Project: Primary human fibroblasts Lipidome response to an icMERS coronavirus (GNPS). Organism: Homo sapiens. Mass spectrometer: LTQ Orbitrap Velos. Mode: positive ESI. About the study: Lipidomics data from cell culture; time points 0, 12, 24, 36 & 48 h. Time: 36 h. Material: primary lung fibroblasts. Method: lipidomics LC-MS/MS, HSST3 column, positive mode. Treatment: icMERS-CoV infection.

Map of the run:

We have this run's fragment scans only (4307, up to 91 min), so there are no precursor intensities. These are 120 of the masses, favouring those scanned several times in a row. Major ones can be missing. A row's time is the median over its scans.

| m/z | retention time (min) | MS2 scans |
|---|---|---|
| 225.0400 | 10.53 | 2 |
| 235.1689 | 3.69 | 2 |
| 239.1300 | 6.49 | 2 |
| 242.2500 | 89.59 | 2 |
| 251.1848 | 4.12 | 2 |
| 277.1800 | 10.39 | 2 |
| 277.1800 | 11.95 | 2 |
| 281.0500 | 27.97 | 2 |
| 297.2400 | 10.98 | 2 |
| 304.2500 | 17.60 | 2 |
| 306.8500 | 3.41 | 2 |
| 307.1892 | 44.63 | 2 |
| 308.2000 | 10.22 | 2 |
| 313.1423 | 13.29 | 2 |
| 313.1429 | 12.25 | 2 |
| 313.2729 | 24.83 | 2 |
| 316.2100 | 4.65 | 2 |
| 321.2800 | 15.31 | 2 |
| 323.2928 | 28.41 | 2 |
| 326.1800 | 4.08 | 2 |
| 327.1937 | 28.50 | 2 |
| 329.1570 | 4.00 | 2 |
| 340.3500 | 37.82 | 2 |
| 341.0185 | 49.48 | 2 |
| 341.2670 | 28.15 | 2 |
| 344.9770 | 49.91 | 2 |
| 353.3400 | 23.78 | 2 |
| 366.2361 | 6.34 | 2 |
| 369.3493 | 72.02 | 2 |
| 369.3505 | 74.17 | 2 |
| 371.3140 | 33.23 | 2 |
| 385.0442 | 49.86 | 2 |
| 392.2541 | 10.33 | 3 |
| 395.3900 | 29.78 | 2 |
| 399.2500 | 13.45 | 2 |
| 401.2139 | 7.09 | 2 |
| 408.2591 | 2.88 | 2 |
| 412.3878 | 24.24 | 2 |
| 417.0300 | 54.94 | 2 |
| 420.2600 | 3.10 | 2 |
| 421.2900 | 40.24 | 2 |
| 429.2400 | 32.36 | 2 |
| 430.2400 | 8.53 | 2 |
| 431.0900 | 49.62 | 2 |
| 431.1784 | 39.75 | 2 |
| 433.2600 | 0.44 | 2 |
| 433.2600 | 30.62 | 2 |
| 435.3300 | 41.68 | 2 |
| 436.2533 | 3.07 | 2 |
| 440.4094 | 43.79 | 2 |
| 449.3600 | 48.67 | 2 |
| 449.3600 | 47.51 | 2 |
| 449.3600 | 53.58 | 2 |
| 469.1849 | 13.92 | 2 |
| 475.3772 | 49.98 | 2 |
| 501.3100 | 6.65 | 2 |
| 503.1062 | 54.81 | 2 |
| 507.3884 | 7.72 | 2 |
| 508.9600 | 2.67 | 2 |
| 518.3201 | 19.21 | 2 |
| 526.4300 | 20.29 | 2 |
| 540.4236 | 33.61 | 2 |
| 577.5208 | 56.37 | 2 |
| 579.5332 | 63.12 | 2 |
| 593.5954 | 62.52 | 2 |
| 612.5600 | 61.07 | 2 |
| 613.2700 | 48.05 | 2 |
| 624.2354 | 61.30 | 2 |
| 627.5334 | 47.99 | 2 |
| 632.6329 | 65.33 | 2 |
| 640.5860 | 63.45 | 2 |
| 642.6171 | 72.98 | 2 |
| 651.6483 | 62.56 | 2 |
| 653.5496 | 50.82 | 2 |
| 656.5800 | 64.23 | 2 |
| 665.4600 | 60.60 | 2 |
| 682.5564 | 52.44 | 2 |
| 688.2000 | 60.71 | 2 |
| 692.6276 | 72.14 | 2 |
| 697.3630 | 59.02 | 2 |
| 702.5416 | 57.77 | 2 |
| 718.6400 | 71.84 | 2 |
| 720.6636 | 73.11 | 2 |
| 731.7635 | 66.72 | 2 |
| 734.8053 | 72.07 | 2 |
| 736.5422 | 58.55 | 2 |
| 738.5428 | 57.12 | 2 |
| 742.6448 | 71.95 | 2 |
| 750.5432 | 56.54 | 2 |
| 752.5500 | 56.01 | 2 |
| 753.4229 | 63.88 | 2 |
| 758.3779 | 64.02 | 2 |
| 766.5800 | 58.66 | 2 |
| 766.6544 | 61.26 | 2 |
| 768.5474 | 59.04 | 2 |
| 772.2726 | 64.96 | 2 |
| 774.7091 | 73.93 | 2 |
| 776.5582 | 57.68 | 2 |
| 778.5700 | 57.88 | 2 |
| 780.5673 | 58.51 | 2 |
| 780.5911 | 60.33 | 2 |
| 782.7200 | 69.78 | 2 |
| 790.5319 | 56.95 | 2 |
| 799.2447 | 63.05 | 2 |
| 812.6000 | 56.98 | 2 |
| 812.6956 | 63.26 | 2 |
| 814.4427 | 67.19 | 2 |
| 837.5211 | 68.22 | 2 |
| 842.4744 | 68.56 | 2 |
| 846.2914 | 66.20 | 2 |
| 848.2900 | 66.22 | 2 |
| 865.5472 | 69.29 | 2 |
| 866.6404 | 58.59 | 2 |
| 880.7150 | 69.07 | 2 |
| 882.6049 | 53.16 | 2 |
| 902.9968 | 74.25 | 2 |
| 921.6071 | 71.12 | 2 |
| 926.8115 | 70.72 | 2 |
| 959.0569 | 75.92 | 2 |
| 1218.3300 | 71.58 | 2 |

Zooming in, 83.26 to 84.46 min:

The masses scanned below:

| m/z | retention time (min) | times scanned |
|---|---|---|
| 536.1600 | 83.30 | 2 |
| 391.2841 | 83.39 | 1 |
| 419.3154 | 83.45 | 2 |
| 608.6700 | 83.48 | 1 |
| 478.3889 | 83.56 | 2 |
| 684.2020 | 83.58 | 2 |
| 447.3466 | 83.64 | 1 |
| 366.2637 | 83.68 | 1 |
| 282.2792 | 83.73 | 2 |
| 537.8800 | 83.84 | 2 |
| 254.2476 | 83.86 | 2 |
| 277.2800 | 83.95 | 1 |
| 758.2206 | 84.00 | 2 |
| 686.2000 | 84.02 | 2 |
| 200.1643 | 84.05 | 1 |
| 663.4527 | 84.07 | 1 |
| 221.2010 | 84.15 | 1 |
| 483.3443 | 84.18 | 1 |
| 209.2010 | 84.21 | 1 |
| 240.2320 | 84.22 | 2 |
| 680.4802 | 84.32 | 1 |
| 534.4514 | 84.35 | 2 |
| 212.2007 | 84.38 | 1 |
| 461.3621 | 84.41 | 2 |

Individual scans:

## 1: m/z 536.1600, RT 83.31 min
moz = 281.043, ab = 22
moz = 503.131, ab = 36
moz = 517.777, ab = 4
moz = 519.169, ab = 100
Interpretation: Likely siloxane background ion. A better scan would help confirm this. Confidence 0.93.

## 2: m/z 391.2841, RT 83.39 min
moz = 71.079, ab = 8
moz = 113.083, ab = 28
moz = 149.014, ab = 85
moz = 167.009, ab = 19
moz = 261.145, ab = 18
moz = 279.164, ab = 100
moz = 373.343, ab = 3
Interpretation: C24H39O4+; most likely C24H38O4 as [M+H]+. No structure assigned. Much of the strong signal is not assigned to this ion.

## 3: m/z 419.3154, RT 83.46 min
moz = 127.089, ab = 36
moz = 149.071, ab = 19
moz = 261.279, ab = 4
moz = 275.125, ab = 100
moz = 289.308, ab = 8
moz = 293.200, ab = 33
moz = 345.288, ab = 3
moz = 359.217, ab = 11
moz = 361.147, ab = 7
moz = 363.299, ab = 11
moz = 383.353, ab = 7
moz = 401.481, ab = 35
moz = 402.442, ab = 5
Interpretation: Best ion formula, uncertain: C26H43O4+. A better scan would help confirm this. Much of the strong signal is not assigned to this ion.

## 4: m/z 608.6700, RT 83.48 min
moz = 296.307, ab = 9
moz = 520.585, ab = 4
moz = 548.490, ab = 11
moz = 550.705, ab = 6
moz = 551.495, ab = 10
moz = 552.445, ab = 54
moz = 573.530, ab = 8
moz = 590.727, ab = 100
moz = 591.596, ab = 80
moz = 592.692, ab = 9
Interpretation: Likely inorganic or metal-containing ion. A better scan would help confirm this. Confidence 0.78.

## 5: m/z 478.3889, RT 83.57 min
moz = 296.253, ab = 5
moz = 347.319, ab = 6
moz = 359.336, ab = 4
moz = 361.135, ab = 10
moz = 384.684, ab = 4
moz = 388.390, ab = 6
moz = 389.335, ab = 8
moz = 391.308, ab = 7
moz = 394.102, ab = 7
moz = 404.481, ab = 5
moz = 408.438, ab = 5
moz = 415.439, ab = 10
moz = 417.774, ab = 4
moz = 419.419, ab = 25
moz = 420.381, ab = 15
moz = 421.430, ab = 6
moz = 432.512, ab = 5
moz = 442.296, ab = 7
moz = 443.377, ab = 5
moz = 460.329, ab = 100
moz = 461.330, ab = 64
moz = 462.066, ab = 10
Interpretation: Best ion formula, uncertain: C29H52NO4+. This ion alone may not settle the call. Much of the strong signal is not assigned to this ion.

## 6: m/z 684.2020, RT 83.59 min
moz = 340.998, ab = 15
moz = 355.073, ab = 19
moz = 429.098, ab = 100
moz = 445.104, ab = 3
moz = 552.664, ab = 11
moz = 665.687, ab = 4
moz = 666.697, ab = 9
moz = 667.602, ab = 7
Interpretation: Likely siloxane background ion. A better scan would help confirm this. Confidence 0.93.

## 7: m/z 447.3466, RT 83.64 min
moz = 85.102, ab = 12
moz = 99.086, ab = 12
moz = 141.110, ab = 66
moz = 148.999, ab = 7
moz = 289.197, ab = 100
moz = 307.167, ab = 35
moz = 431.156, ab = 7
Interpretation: Best ion formula, uncertain: C28H47O4+. A better scan would help confirm this. Much of the strong signal is not assigned to this ion.

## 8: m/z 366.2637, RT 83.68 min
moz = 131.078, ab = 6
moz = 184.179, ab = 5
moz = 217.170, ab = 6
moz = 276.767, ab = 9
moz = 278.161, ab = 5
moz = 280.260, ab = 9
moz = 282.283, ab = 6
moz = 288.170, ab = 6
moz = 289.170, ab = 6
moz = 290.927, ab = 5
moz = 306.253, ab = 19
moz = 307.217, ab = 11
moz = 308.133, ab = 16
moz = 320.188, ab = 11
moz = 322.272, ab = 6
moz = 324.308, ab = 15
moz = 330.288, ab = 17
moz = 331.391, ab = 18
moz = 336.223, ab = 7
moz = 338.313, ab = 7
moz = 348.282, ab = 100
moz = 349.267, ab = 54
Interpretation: Best ion formula, uncertain: C21H36NO4+. Much of the strong signal is not assigned to this ion.

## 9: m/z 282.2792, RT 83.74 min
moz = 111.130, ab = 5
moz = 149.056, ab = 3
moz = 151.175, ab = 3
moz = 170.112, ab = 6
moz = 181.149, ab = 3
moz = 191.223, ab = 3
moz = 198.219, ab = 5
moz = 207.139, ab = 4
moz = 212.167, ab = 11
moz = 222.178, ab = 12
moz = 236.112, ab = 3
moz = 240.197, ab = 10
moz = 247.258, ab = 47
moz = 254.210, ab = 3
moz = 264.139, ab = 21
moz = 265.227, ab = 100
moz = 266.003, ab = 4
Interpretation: Best ion formula, uncertain: C18H36NO+. Much of the strong signal is not assigned to this ion.

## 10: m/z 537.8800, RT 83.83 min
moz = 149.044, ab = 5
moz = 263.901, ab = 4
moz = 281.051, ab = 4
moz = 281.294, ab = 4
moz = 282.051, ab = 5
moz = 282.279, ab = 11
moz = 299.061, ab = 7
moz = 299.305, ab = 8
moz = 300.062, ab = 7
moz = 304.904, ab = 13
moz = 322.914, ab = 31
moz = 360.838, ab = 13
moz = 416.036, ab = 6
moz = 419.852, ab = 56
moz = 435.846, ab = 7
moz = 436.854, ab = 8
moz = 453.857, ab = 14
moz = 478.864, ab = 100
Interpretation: Likely inorganic or metal-containing ion. Confidence 0.80.

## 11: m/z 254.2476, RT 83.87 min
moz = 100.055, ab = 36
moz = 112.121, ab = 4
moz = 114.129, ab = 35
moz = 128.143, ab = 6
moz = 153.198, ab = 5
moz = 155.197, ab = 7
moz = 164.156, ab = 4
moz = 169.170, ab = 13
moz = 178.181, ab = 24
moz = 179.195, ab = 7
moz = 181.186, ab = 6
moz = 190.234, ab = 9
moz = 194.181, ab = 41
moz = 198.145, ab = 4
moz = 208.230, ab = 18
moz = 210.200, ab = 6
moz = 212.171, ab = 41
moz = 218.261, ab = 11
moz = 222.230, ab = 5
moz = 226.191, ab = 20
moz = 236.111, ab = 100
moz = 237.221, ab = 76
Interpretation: Best ion formula, uncertain: C16H32NO+. Much of the strong signal is not assigned to this ion.

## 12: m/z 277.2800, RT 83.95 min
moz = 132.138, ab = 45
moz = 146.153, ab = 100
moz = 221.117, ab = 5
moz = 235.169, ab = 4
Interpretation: Unknown.

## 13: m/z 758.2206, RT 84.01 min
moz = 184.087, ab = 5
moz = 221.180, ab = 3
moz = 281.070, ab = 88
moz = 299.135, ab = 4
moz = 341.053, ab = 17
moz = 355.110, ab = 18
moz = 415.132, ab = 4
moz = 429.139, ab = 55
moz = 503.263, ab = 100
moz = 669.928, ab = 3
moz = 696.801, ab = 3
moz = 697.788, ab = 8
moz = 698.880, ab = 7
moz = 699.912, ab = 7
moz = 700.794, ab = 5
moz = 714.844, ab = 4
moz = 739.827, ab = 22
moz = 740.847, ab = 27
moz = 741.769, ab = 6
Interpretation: Likely siloxane background ion. A better scan would help confirm this. Confidence 0.93.

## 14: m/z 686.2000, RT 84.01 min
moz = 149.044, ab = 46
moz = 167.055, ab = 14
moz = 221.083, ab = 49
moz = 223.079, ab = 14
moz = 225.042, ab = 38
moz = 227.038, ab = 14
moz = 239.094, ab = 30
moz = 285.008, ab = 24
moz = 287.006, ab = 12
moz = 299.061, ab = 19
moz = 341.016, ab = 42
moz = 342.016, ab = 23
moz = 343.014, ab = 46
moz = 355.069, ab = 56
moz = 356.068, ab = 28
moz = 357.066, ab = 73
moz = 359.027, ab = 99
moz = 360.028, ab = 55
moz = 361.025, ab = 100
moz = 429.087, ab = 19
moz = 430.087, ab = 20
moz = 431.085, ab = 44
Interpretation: Likely siloxane background ion. Confidence 0.95.

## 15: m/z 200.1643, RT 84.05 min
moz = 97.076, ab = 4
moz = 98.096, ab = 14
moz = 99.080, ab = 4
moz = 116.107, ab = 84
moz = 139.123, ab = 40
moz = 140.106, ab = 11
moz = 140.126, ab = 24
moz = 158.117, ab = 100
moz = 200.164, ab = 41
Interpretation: C11H22NO2+; most likely C11H21NO2 as [M+H]+. No structure assigned. Confidence 0.74.
Peaks:
  98.096 = C6H12N+
  116.107 = C6H14NO+
  140.106 = C8H14NO+
  158.117 = C8H16NO2+
  200.164 = C11H22NO2+ (precursor)

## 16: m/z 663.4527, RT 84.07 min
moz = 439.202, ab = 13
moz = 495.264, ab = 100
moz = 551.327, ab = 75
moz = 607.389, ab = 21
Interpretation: [M+H]+ of C42H63O4P; probably Tris(2,4-di-tert-butylphenyl)phosphate, CC(C)(C)c1ccc(OP(=O)(Oc2ccc(C(C)(C)C)cc2C(C)(C)C)Oc2ccc(C(C)(C)C)cc2C(C)(C)C)c(C(C)(C)C)c1 or a near isomer. Confidence 0.75. Likely class: Organic phosphoric acids and derivatives.
Peaks:
  439.202 = C26H32O4P+
  495.264 = C30H40O4P+
  551.327 = C34H48O4P+
  607.389 = C38H56O4P+
Structure candidates for C42H63O4P [M+H]+, most likely first:
  Tris(2,4-di-tert-butylphenyl)phosphate, CC(C)(C)c1ccc(OP(=O)(Oc2ccc(C(C)(C)C)cc2C(C)(C)C)Oc2ccc(C(C)(C)C)cc2C(C)(C)C)c(C(C)(C)C)c1: 0.49
  tris(3,5-ditert-butylphenyl) phosphate, CC(C)(C)c1cc(OP(=O)(Oc2cc(C(C)(C)C)cc(C(C)(C)C)c2)Oc2cc(C(C)(C)C)cc(C(C)(C)C)c2)cc(C(C)(C)C)c1: 0.04
  other: 0.47

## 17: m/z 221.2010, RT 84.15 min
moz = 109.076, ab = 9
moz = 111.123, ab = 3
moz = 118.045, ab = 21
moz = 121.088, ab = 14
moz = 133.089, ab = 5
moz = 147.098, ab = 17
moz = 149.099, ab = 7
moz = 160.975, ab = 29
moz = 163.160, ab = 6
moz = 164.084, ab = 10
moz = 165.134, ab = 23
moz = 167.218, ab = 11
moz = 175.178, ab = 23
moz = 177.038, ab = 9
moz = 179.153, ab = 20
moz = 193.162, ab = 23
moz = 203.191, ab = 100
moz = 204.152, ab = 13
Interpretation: Precursor loses H2O to 203.191. By mass alone: 109.076 C6H9N2+.

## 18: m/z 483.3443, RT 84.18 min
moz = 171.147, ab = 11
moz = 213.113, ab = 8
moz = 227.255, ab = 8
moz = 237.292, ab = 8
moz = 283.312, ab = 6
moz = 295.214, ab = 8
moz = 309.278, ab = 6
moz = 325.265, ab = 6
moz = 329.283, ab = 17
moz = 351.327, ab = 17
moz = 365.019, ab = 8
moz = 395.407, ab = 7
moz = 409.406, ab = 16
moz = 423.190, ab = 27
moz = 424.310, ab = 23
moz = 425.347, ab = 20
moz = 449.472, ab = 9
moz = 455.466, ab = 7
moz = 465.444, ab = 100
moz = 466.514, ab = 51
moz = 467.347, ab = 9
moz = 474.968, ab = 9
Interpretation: Best ion formula, uncertain: C29H48NaO4+. This ion alone may not settle the call.

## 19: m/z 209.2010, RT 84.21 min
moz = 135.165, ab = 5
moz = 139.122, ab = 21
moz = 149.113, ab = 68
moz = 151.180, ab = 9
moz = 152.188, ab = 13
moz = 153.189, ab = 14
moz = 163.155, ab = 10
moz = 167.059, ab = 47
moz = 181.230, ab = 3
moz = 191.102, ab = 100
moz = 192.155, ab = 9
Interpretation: Composition C13H25N2+; not identified further. A better scan would help confirm this. Much of the strong signal is not assigned to this ion.

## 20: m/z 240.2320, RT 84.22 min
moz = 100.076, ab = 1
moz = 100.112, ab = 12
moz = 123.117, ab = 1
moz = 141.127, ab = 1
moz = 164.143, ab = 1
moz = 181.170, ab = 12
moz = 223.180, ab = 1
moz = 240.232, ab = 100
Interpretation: Best ion formula, uncertain: C15H30NO+.

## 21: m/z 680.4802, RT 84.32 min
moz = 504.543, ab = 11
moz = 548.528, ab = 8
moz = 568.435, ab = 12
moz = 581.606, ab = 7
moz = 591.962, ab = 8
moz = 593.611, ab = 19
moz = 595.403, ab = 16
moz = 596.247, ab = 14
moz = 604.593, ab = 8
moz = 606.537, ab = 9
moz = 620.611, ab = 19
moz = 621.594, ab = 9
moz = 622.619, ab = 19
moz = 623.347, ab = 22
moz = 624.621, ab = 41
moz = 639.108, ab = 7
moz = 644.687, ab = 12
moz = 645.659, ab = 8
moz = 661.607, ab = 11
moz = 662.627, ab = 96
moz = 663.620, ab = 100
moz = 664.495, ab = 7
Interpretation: Best ion formula, uncertain: C42H67NO4P+. This ion alone may not settle the call. Much of the strong signal is not assigned to this ion.

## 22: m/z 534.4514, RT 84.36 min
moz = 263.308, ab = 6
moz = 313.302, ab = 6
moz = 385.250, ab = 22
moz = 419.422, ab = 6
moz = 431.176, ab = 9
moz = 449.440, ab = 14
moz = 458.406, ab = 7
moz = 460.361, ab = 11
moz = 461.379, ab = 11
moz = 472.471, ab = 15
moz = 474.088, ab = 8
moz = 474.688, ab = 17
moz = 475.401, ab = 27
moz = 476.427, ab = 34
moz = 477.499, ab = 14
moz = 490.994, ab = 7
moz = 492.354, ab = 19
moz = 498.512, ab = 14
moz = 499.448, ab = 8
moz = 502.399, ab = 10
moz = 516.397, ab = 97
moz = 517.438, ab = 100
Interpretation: Best ion formula, uncertain: C33H60NO4+. A better scan would help confirm this.

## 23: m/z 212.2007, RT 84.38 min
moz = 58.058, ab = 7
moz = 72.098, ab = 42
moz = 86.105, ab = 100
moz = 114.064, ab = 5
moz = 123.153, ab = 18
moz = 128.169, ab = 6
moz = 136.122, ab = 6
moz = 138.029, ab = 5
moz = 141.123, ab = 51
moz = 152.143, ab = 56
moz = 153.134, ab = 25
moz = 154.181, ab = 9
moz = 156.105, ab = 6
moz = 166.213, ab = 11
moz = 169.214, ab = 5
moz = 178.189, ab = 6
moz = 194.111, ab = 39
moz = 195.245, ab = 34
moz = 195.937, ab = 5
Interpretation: Best ion formula, uncertain: C13H26NO+. A better scan would help confirm this. Much of the strong signal is not assigned to this ion.

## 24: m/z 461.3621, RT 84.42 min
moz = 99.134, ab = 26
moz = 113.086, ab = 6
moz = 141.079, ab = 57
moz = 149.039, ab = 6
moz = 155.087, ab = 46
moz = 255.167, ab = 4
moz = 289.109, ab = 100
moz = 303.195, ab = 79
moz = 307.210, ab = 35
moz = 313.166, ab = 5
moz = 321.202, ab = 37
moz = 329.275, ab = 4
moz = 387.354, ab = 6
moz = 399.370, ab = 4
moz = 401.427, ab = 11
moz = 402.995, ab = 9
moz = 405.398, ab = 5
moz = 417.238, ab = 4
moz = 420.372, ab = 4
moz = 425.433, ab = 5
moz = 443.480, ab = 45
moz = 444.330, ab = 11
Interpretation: Composition C29H49O4+; not identified further. A better scan would help confirm this. Much of the strong signal is not assigned to this ion.

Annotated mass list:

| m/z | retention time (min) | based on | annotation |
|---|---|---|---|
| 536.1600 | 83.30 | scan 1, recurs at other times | probably a siloxane background ion (perhaps background, or a peak's tail) |
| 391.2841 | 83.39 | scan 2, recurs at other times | probably C24H38O4 [M+H]+ (the spectrum may be mixed) (perhaps background, or a peak's tail) |
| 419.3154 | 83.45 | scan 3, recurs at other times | tentatively C26H43O4+ (the spectrum may be mixed) (perhaps background, or a peak's tail) |
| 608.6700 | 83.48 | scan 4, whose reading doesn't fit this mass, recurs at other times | not assigned (perhaps background, or a peak's tail) |
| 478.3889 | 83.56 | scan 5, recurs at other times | tentatively C29H52NO4+ (the spectrum may be mixed) (perhaps background, or a peak's tail) |
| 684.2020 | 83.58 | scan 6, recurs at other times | probably a siloxane background ion (perhaps background, or a peak's tail) |
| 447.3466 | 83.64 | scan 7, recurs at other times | tentatively C28H47O4+ (the spectrum may be mixed) (perhaps background, or a peak's tail) |
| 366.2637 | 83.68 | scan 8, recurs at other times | tentatively C21H36NO4+ (the spectrum may be mixed) (perhaps background, or a peak's tail) |
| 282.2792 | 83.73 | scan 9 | tentatively C18H36NO+ (the spectrum may be mixed) |
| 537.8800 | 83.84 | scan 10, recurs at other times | probably an inorganic or metal-containing ion (perhaps background, or a peak's tail) |
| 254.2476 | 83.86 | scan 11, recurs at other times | tentatively C16H32NO+ (the spectrum may be mixed) (perhaps background, or a peak's tail) |
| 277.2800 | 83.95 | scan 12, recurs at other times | not assigned (perhaps background, or a peak's tail) |
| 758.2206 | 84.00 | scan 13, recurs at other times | probably a siloxane background ion (perhaps background, or a peak's tail) |
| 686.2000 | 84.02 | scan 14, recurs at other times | probably a siloxane background ion (perhaps background, or a peak's tail) |
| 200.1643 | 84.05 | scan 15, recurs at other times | probably C11H21NO2 [M+H]+ (perhaps background, or a peak's tail) |
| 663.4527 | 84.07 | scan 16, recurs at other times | likely Tris(2,4-di-tert-butylphenyl)phosphate or an isomer, C42H63O4P [M+H]+, usually a lab contaminant (perhaps background, or a peak's tail) |
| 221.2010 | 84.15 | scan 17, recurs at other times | not assigned (perhaps background, or a peak's tail) |
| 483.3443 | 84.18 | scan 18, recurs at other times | tentatively C29H48NaO4+ (perhaps background, or a peak's tail) |
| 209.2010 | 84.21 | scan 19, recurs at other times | probably C13H25N2+ (the spectrum may be mixed) (perhaps background, or a peak's tail) |
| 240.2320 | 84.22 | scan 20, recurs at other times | tentatively C15H30NO+ (perhaps background, or a peak's tail) |
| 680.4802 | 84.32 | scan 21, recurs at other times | tentatively C42H67NO4P+ (the spectrum may be mixed) (perhaps background, or a peak's tail) |
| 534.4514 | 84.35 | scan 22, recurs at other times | tentatively C33H60NO4+ (perhaps background, or a peak's tail) |
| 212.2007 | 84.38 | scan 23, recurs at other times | tentatively C13H26NO+ (the spectrum may be mixed) (perhaps background, or a peak's tail) |
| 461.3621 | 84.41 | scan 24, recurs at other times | probably C29H49O4+ (the spectrum may be mixed) (perhaps background, or a peak's tail) |